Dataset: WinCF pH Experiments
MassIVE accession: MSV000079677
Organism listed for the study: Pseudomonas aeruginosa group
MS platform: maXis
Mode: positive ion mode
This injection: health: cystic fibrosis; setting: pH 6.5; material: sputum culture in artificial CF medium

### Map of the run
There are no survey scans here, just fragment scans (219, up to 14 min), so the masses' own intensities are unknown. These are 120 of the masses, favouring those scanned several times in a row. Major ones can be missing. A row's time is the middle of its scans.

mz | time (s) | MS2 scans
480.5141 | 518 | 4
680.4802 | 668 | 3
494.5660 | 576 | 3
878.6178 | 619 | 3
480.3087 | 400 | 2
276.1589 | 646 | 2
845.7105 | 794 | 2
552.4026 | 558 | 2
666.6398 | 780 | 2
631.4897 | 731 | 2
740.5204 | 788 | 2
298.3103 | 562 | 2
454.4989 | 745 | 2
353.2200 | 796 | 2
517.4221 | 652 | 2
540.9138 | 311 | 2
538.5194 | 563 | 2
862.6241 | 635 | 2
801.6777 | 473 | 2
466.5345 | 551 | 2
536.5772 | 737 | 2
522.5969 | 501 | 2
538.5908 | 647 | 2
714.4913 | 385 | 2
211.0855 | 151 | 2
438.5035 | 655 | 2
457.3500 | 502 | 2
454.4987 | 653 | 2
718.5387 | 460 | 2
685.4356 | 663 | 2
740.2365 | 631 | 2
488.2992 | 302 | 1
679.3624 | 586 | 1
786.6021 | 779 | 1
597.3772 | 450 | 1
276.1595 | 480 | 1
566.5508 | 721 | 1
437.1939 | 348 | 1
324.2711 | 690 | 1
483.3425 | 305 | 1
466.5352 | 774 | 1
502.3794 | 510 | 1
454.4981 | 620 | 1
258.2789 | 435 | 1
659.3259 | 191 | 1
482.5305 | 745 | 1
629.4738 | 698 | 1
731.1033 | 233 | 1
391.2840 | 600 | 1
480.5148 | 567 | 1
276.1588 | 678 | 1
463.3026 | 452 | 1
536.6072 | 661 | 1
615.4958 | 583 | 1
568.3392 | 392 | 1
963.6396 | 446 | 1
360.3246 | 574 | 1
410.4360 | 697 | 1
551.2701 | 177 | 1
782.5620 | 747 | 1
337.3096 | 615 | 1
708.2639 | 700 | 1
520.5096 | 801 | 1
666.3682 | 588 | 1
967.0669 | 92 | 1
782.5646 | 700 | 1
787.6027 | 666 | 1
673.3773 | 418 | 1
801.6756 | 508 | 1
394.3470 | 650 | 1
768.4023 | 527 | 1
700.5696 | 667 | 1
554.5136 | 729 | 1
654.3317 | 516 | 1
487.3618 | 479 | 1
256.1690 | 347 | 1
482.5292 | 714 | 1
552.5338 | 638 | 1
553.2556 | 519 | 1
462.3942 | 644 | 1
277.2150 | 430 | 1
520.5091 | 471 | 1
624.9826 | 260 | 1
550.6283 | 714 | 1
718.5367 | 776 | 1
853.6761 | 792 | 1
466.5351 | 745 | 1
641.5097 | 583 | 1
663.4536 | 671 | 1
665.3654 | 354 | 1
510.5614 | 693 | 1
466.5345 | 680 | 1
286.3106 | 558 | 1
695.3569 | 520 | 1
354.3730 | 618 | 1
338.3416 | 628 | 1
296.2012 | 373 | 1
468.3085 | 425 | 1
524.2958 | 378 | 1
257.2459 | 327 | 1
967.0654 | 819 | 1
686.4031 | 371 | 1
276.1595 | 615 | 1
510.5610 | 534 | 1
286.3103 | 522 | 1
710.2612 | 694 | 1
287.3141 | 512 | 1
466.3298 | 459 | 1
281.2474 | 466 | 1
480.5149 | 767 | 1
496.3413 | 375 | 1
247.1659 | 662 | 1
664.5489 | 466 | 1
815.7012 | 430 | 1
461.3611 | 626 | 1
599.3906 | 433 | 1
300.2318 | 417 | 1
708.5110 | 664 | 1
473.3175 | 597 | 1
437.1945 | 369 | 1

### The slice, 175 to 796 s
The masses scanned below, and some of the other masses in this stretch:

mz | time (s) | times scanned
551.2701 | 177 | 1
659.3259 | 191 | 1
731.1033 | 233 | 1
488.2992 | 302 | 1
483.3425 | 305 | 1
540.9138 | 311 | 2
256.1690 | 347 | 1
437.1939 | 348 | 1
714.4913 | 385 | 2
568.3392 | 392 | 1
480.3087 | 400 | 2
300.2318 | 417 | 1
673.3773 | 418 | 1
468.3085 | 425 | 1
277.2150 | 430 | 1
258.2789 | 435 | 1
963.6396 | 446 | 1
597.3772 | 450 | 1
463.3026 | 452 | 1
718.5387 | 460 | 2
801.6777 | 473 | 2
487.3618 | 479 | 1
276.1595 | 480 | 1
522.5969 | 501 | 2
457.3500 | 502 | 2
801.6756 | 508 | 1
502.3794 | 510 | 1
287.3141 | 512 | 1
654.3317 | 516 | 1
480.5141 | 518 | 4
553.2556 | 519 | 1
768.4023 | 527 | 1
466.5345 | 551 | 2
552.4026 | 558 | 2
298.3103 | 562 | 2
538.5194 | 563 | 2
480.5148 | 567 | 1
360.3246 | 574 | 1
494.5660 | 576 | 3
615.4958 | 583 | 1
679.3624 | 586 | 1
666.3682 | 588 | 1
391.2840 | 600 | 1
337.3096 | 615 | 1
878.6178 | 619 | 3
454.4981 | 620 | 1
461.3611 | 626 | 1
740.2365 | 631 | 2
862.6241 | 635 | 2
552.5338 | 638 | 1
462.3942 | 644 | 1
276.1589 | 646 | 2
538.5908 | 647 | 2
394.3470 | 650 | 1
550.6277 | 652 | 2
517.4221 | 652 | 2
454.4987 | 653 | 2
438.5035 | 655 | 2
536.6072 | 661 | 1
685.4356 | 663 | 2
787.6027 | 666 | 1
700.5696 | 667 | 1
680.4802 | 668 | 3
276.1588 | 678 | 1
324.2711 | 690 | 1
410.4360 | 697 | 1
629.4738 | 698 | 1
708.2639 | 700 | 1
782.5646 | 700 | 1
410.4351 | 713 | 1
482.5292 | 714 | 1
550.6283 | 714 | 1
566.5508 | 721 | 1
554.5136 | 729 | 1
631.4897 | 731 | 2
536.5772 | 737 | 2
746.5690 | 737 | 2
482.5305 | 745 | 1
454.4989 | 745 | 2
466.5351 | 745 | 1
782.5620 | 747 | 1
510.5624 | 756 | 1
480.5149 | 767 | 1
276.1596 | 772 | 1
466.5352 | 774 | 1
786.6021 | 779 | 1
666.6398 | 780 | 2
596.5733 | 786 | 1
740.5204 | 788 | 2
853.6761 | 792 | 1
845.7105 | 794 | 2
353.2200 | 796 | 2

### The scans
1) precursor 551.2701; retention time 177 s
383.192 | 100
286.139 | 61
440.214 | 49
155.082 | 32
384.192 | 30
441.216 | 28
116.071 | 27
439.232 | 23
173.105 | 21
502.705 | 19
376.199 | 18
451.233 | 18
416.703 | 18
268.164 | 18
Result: Small ions: 116.071 C5H10NO2+.

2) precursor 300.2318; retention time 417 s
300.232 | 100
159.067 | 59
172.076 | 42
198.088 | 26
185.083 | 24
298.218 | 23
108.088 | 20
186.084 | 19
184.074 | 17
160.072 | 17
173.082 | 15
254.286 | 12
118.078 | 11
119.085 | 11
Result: Ion formula probably C20H30NO+.

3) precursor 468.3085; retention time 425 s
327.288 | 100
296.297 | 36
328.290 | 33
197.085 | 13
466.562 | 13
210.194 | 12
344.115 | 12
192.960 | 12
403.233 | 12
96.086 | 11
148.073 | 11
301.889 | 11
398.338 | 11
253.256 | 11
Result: The ion is C22H47NO7P+.

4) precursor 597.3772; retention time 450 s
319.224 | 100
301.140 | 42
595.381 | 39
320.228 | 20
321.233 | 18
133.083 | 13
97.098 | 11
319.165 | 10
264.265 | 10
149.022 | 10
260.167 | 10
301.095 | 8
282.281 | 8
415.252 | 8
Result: Not annotated.

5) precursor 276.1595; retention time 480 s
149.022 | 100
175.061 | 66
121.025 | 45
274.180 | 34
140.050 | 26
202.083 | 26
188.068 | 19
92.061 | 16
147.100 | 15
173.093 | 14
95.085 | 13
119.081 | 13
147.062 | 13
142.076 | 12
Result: Small ions: 95.085 C7H11+.

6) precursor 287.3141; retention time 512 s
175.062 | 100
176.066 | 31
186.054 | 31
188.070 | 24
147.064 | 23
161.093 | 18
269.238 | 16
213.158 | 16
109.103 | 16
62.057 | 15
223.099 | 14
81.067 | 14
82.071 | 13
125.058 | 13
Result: No annotation.

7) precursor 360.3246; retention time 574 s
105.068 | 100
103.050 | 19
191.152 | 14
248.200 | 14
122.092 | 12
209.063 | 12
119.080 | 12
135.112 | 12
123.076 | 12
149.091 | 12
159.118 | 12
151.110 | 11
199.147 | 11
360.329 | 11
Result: Ion formula probably C24H42NO+. A better scan would help confirm this. Much of the strong signal is not assigned to this ion.

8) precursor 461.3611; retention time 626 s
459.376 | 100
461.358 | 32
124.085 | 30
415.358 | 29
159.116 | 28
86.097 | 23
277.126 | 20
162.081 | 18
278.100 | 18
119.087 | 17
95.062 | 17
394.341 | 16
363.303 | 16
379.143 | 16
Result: Small ions: 86.097 C5H12N+. Possible markers: 86.097 (leucine or isoleucine immonium).

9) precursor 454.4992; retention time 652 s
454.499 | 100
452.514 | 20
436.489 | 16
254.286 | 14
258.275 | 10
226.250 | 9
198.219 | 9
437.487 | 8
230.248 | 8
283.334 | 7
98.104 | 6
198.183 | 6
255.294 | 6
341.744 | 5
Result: The ion is C30H64NO+. A better scan would help confirm this.

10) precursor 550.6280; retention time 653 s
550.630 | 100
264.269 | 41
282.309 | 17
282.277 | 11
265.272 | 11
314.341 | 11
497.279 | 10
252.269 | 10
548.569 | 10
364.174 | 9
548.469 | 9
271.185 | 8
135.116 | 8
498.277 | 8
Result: Ion formula probably C38H80N+.

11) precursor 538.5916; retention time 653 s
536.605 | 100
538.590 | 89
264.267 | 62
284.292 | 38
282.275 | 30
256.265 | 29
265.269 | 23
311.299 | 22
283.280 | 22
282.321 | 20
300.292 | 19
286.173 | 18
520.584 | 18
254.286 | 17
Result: Ion formula probably C36H76NO+. A better scan would help confirm this. Much of the strong signal is not assigned to this ion.

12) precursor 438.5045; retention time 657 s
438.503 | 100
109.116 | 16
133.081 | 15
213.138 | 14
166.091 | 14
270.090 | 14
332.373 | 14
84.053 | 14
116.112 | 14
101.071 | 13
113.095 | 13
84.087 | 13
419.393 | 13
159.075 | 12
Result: Ion formula probably C30H64N+. A better scan would help confirm this. Much of the strong signal is not assigned to this ion.

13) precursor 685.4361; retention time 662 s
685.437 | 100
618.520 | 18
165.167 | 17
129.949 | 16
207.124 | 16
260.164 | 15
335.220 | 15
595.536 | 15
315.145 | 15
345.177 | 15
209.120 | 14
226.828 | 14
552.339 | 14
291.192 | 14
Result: The ion is C42H63NaO4P+. This ion alone may not settle the call. Much of the strong signal is not assigned to this ion.

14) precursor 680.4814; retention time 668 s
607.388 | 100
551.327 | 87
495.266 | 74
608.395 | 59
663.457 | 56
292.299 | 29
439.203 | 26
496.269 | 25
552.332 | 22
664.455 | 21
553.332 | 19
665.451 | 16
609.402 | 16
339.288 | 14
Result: Ion formula probably C42H67NO4P+. (p = 0.86). Likely class: Organic phosphoric acids and derivatives.
Fragment ions:
  m/z 292.299 C20H38N+
  m/z 439.203 C26H32O4P+
  m/z 495.266 C30H40O4P+
  m/z 551.327 C34H48O4P+
  m/z 607.388 C38H56O4P+ loss of C4H11N
  m/z 608.395 C38H57O4P+•
  m/z 609.402 C38H58O4P+ loss of C4H9N

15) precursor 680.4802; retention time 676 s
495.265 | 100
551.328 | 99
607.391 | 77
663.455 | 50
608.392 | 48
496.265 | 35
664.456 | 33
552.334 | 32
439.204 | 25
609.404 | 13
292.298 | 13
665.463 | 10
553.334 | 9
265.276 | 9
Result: Likely Tris(2,4-di-tert-butylphenyl)phosphate, CC(C)(C)c1ccc(OP(=O)(Oc2ccc(C(C)(C)C)cc2C(C)(C)C)Oc2ccc(C(C)(C)C)cc2C(C)(C)C)c(C(C)(C)C)c1 (C42H63O4P, [M+NH4]+). (p = 0.78). Likely class: Organic phosphoric acids and derivatives.
Fragment ions:
  m/z 292.298 C20H38N+
  m/z 439.204 C26H32O4P+
  m/z 495.265 C30H40O4P+
  m/z 551.328 C34H48O4P+
  m/z 607.391 C38H56O4P+ loss of C4H11N
  m/z 609.404 C38H58O4P+ loss of C4H9N
  m/z 663.455 C42H64O4P+ loss of NH3
  m/z 664.456 C42H65O4P+•
Ranked candidates for C42H63O4P [M+NH4]+:
  Tris(2,4-di-tert-butylphenyl)phosphate, CC(C)(C)c1ccc(OP(=O)(Oc2ccc(C(C)(C)C)cc2C(C)(C)C)Oc2ccc(C(C)(C)C)cc2C(C)(C)C)c(C(C)(C)C)c1, p=0.78
  none of these, p=0.22

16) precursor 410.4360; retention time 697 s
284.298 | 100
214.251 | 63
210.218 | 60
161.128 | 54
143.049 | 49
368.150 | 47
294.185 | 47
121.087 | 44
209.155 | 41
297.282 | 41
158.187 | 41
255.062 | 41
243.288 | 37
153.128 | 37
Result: Ion formula probably C27H56NO+. A better scan would help confirm this. Much of the strong signal is not assigned to this ion.

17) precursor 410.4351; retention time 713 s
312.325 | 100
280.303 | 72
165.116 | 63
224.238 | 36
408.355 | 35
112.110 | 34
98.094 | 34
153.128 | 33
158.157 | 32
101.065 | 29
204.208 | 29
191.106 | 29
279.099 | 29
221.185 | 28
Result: Ion formula probably C27H56NO+. Much of the strong signal is not assigned to this ion.

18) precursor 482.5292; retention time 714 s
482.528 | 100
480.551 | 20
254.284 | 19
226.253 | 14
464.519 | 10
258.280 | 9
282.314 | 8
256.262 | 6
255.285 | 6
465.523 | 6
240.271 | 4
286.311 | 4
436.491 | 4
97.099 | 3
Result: C32H68NO+; most likely C32H67NO as [M+H]+. No structure assigned.

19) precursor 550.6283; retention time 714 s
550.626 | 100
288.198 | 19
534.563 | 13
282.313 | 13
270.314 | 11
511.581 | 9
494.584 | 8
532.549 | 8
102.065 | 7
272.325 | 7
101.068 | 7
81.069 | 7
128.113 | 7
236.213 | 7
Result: Ion formula probably C38H80N+.

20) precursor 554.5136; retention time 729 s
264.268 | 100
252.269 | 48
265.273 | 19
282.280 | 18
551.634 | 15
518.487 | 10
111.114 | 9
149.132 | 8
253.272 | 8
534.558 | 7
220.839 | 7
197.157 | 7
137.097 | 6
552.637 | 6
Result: Likely the lipid Cer 34:1;O3 (C34H67NO4, [M+H]+). (p = 0.74).
Fragment ions:
  m/z 137.097 C9H13O+
  m/z 149.132 C11H17+
  m/z 252.269 C17H34N+
  m/z 264.268 C18H34N+
  m/z 282.280 C18H36NO+

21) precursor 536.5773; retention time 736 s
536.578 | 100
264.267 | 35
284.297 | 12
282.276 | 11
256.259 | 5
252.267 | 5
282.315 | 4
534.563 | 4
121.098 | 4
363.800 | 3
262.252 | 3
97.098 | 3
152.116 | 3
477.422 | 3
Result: Ion formula probably C36H74NO+.

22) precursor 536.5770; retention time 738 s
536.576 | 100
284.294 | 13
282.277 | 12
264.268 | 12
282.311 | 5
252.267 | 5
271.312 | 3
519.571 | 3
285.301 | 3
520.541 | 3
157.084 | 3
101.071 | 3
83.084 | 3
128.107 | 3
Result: Ion formula probably C36H74NO+.

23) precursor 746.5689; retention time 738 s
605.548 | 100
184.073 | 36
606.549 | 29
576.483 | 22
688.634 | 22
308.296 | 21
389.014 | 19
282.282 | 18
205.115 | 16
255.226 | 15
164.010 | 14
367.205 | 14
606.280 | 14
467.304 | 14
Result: The ion is C41H81NO8P+.

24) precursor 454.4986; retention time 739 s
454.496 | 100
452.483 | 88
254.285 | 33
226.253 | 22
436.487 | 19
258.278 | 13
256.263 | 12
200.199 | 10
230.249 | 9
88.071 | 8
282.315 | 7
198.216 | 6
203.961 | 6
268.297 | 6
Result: C30H64NO+; most likely C30H63NO as [M+H]+. No structure assigned. (p = 0.88).
Fragment ions:
  m/z 226.253 C15H32N+
  m/z 230.249 C14H32NO+
  m/z 254.285 C17H36N+
  m/z 256.263 C16H34NO+
  m/z 258.278 C16H36NO+
  m/z 282.315 C19H40N+
  m/z 436.487 C30H62N+ loss of H2O
  m/z 454.496 precursor
Ranked candidates for C30H63NO [M+H]+:
  N-tetradecylhexadecan-1-amine oxide, CCCCCCCCCCCCCCCC[NH+]([O-])CCCCCCCCCCCCCC, p=0.15
  CCCCCCCCCCCCCCCCCCCCCCCCCCCCCC[NH2+][O-] (in silico), p=0.10
  none of these, p=0.75

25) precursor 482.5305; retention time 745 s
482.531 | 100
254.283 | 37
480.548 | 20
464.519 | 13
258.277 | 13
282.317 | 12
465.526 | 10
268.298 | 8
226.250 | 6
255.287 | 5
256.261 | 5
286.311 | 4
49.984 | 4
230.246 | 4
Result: C32H68NO+; most likely C32H67NO as [M+H]+. No structure assigned. (p = 0.81).
Fragment ions:
  m/z 254.283 C17H36N+
  m/z 258.277 C16H36NO+
  m/z 268.298 C18H38N+
  m/z 282.317 C19H40N+
  m/z 286.311 C18H40NO+
  m/z 464.519 C32H66N+ loss of H2O
  m/z 482.531 precursor
Ranked candidates for C32H67NO [M+H]+:
  N-hexadecylhexadecan-1-amine oxide, CCCCCCCCCCCCCCCC[NH+]([O-])CCCCCCCCCCCCCCCC, p=0.26
  CCCCCCCCCCCCCCCCCC[NH+]([O-])CCCCCCCCCCCCCC (in silico), p=0.05
  none of these, p=0.69

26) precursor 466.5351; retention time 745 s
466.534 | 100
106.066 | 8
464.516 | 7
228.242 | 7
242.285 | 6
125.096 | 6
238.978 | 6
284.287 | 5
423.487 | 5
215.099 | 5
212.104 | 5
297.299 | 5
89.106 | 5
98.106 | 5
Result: Ion formula probably C32H68N+.

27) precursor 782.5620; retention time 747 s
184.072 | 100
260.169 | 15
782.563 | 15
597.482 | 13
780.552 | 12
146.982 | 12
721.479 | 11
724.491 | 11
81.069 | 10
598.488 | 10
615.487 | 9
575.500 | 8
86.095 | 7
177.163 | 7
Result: Ion formula probably C42H82NNaO8P+. A better scan would help confirm this. (p = 0.79).
Fragment ions:
  m/z 81.069 C6H9+
  m/z 86.095 C5H12N+
  m/z 146.982 C2H5NaO4P+
  m/z 177.163 C13H21+
  m/z 724.491 C38H72NNaO8P+ loss of C4H10
  m/z 782.563 precursor

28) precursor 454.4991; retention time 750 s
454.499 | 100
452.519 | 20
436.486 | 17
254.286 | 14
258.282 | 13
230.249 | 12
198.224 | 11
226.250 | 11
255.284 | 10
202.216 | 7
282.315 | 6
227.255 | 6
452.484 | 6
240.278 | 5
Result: Ion formula probably C30H64NO+.

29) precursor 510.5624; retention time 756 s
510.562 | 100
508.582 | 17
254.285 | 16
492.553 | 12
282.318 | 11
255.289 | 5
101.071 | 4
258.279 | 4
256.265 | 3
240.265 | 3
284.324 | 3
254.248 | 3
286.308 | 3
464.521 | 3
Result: Ion formula probably C34H72NO+. A better scan would help confirm this.

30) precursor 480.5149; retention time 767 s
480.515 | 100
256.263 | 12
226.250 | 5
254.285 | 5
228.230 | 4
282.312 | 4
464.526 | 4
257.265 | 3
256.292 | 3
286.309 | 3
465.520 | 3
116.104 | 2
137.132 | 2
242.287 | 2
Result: Ion formula probably C32H66NO+.

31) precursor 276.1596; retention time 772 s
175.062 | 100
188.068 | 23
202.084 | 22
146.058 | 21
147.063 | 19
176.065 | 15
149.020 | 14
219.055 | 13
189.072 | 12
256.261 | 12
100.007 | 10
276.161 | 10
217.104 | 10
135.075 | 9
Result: C16H22NO3+; most likely C16H21NO3 as [M+H]+. No structure assigned. Much of the strong signal is not assigned to this ion.

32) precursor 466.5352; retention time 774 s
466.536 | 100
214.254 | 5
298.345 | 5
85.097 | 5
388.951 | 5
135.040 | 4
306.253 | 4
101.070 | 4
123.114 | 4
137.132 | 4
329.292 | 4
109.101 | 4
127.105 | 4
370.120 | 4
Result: Ion formula probably C32H68N+.

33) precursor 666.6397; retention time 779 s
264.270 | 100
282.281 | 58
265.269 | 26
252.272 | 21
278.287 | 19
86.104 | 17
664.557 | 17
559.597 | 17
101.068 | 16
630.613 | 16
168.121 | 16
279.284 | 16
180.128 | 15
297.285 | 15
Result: C42H84NO4+; most likely C42H83NO4 as [M+H]+. No structure assigned. Much of the strong signal is not assigned to this ion.

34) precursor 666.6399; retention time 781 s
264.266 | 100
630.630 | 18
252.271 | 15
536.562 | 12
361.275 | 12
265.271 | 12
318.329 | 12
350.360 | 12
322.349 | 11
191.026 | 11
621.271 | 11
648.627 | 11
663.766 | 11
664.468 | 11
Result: Ion formula probably C42H84NO4+.

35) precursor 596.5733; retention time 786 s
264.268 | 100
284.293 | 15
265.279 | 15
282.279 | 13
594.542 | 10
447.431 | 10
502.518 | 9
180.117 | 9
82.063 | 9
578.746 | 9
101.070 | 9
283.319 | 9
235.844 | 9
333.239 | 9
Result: Formula candidates: C41H74NO+ 0.08.

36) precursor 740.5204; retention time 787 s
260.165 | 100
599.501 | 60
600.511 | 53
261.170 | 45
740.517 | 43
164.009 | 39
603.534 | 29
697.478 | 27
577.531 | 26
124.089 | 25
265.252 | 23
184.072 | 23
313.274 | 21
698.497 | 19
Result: Ion formula probably C41H75NO8P+. (p = 0.70). Likely class: Glycerophospholipids.
Fragment ions:
  m/z 184.072 C5H15NO4P+
  m/z 260.165 C16H22NO2+
  m/z 265.252 C18H33O+
  m/z 313.274 C19H37O3+
  m/z 599.501 C39H67O4+
  m/z 600.511 C35H71NO4P+
  m/z 603.534 C39H71O4+
  m/z 697.478 C39H70O8P+ loss of C2H5N
  m/z 740.517 precursor

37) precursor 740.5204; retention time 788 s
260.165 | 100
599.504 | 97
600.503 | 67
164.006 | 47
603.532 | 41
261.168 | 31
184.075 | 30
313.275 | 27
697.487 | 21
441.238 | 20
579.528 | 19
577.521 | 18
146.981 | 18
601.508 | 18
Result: Ion formula probably C41H75NO8P+. (p = 0.74). Likely class: Glycerophospholipids.
Fragment ions:
  m/z 260.165 C16H22NO2+
  m/z 313.275 C22H35N+•
  m/z 441.238 C23H38O6P+
  m/z 599.504 C39H67O4+
  m/z 603.532 C39H71O4+

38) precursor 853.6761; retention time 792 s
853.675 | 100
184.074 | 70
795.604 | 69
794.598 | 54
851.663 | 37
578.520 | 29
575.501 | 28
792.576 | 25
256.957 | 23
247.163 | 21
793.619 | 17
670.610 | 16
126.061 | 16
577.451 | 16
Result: Ion formula probably C49H94N2O7P+. A better scan would help confirm this. (p = 0.73).
Fragment ions:
  m/z 184.074 C5H15NO4P+
  m/z 247.163 C11H23N2O4+
  m/z 577.451 C34H62N2O3P+
  m/z 670.610 C44H80NO3+
  m/z 793.619 C46H86N2O6P+ loss of C3H8O
  m/z 795.604 C45H84N2O7P+ loss of C4H10
  m/z 853.675 precursor

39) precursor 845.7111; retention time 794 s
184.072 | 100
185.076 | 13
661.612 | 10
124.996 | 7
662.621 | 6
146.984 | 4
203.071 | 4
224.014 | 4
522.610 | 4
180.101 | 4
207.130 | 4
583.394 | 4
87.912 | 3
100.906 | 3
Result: Ion formula probably C48H98N2O7P+. (p = 0.78). Likely class: Glycerophospholipids.
Fragment ions:
  m/z 184.072 C5H15NO4P+

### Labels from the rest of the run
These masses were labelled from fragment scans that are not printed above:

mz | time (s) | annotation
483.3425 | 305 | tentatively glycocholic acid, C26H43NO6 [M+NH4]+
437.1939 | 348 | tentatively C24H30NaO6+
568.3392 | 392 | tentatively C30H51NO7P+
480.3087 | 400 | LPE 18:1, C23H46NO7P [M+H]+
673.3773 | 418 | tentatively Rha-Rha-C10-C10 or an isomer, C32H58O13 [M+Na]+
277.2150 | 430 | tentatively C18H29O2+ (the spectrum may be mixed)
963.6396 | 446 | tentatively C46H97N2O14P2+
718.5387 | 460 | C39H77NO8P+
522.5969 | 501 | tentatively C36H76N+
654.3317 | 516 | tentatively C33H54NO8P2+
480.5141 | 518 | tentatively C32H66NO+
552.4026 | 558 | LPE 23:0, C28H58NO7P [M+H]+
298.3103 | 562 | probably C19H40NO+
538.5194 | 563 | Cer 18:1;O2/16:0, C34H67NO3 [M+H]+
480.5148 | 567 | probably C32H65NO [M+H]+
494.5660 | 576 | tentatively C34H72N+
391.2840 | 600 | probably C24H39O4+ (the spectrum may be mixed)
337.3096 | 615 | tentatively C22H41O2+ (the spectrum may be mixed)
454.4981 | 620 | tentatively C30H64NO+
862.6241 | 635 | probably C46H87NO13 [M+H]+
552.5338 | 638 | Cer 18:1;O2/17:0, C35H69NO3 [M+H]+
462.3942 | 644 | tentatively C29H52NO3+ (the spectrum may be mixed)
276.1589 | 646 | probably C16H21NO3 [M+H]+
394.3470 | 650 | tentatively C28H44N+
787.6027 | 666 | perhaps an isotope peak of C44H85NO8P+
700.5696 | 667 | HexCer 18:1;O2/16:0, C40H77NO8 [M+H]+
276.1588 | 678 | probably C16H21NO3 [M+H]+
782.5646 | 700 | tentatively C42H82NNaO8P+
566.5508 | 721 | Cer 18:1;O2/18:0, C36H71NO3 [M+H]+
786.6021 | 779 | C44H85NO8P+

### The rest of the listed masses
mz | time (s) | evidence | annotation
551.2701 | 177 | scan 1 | unassigned
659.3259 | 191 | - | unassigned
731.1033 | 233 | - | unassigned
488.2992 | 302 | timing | probably [M+Na]+ of the molecule that gives 483.3425 (tentatively glycocholic acid)
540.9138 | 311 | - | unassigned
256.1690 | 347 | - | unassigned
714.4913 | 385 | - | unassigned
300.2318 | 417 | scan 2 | tentatively C20H30NO+
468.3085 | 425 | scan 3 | probably C22H47NO7P+
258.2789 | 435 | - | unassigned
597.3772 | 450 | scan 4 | unassigned
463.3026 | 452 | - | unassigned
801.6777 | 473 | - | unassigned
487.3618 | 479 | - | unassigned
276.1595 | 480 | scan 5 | unassigned
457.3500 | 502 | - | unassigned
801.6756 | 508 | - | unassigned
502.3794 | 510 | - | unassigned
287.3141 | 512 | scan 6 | unassigned
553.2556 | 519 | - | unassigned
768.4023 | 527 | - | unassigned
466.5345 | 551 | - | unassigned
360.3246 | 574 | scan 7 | tentatively C24H42NO+ (the spectrum may be mixed)
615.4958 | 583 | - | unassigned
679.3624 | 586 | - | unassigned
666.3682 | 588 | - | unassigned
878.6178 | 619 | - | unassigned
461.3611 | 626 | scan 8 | unassigned
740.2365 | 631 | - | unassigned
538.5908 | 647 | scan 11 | tentatively C36H76NO+ (the spectrum may be mixed)
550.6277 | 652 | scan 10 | tentatively C38H80N+
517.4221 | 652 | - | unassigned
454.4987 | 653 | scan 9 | probably C30H64NO+
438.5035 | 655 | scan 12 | tentatively C30H64N+ (the spectrum may be mixed)
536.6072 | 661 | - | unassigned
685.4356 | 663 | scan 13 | probably C42H63NaO4P+ (the spectrum may be mixed)
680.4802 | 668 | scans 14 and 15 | likely Tris(2,4-di-tert-butylphenyl)phosphate, C42H63O4P [M+NH4]+, usually a lab contaminant
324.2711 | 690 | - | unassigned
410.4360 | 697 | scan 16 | tentatively C27H56NO+ (the spectrum may be mixed)
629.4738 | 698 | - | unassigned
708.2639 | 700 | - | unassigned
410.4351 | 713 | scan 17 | tentatively C27H56NO+ (the spectrum may be mixed)
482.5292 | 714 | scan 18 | probably C32H67NO [M+H]+
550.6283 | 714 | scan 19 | tentatively C38H80N+
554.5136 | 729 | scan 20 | likely Cer 34:1;O3, C34H67NO4 [M+H]+
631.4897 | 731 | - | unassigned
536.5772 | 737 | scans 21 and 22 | tentatively C36H74NO+
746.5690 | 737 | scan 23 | probably C41H81NO8P+
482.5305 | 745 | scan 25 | probably C32H67NO [M+H]+
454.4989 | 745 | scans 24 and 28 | probably C30H63NO [M+H]+
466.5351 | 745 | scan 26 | tentatively C32H68N+
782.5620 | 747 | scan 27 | tentatively C42H82NNaO8P+
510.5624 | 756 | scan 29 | tentatively C34H72NO+
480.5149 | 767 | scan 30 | tentatively C32H66NO+
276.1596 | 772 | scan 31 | probably C16H21NO3 [M+H]+ (the spectrum may be mixed)
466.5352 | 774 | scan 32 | tentatively C32H68N+
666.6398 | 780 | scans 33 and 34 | probably C42H83NO4 [M+H]+ (the spectrum may be mixed)
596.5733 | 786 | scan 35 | unassigned
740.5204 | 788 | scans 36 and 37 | tentatively C41H75NO8P+
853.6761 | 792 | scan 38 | tentatively C49H94N2O7P+
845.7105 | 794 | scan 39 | tentatively C48H98N2O7P+
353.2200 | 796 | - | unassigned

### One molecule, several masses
- At 305 s, 2 masses probably come from one molecule, tentatively glycocholic acid (C26H43NO6): 483.3425 [M+NH4]+ and 488.2992 [M+Na]+.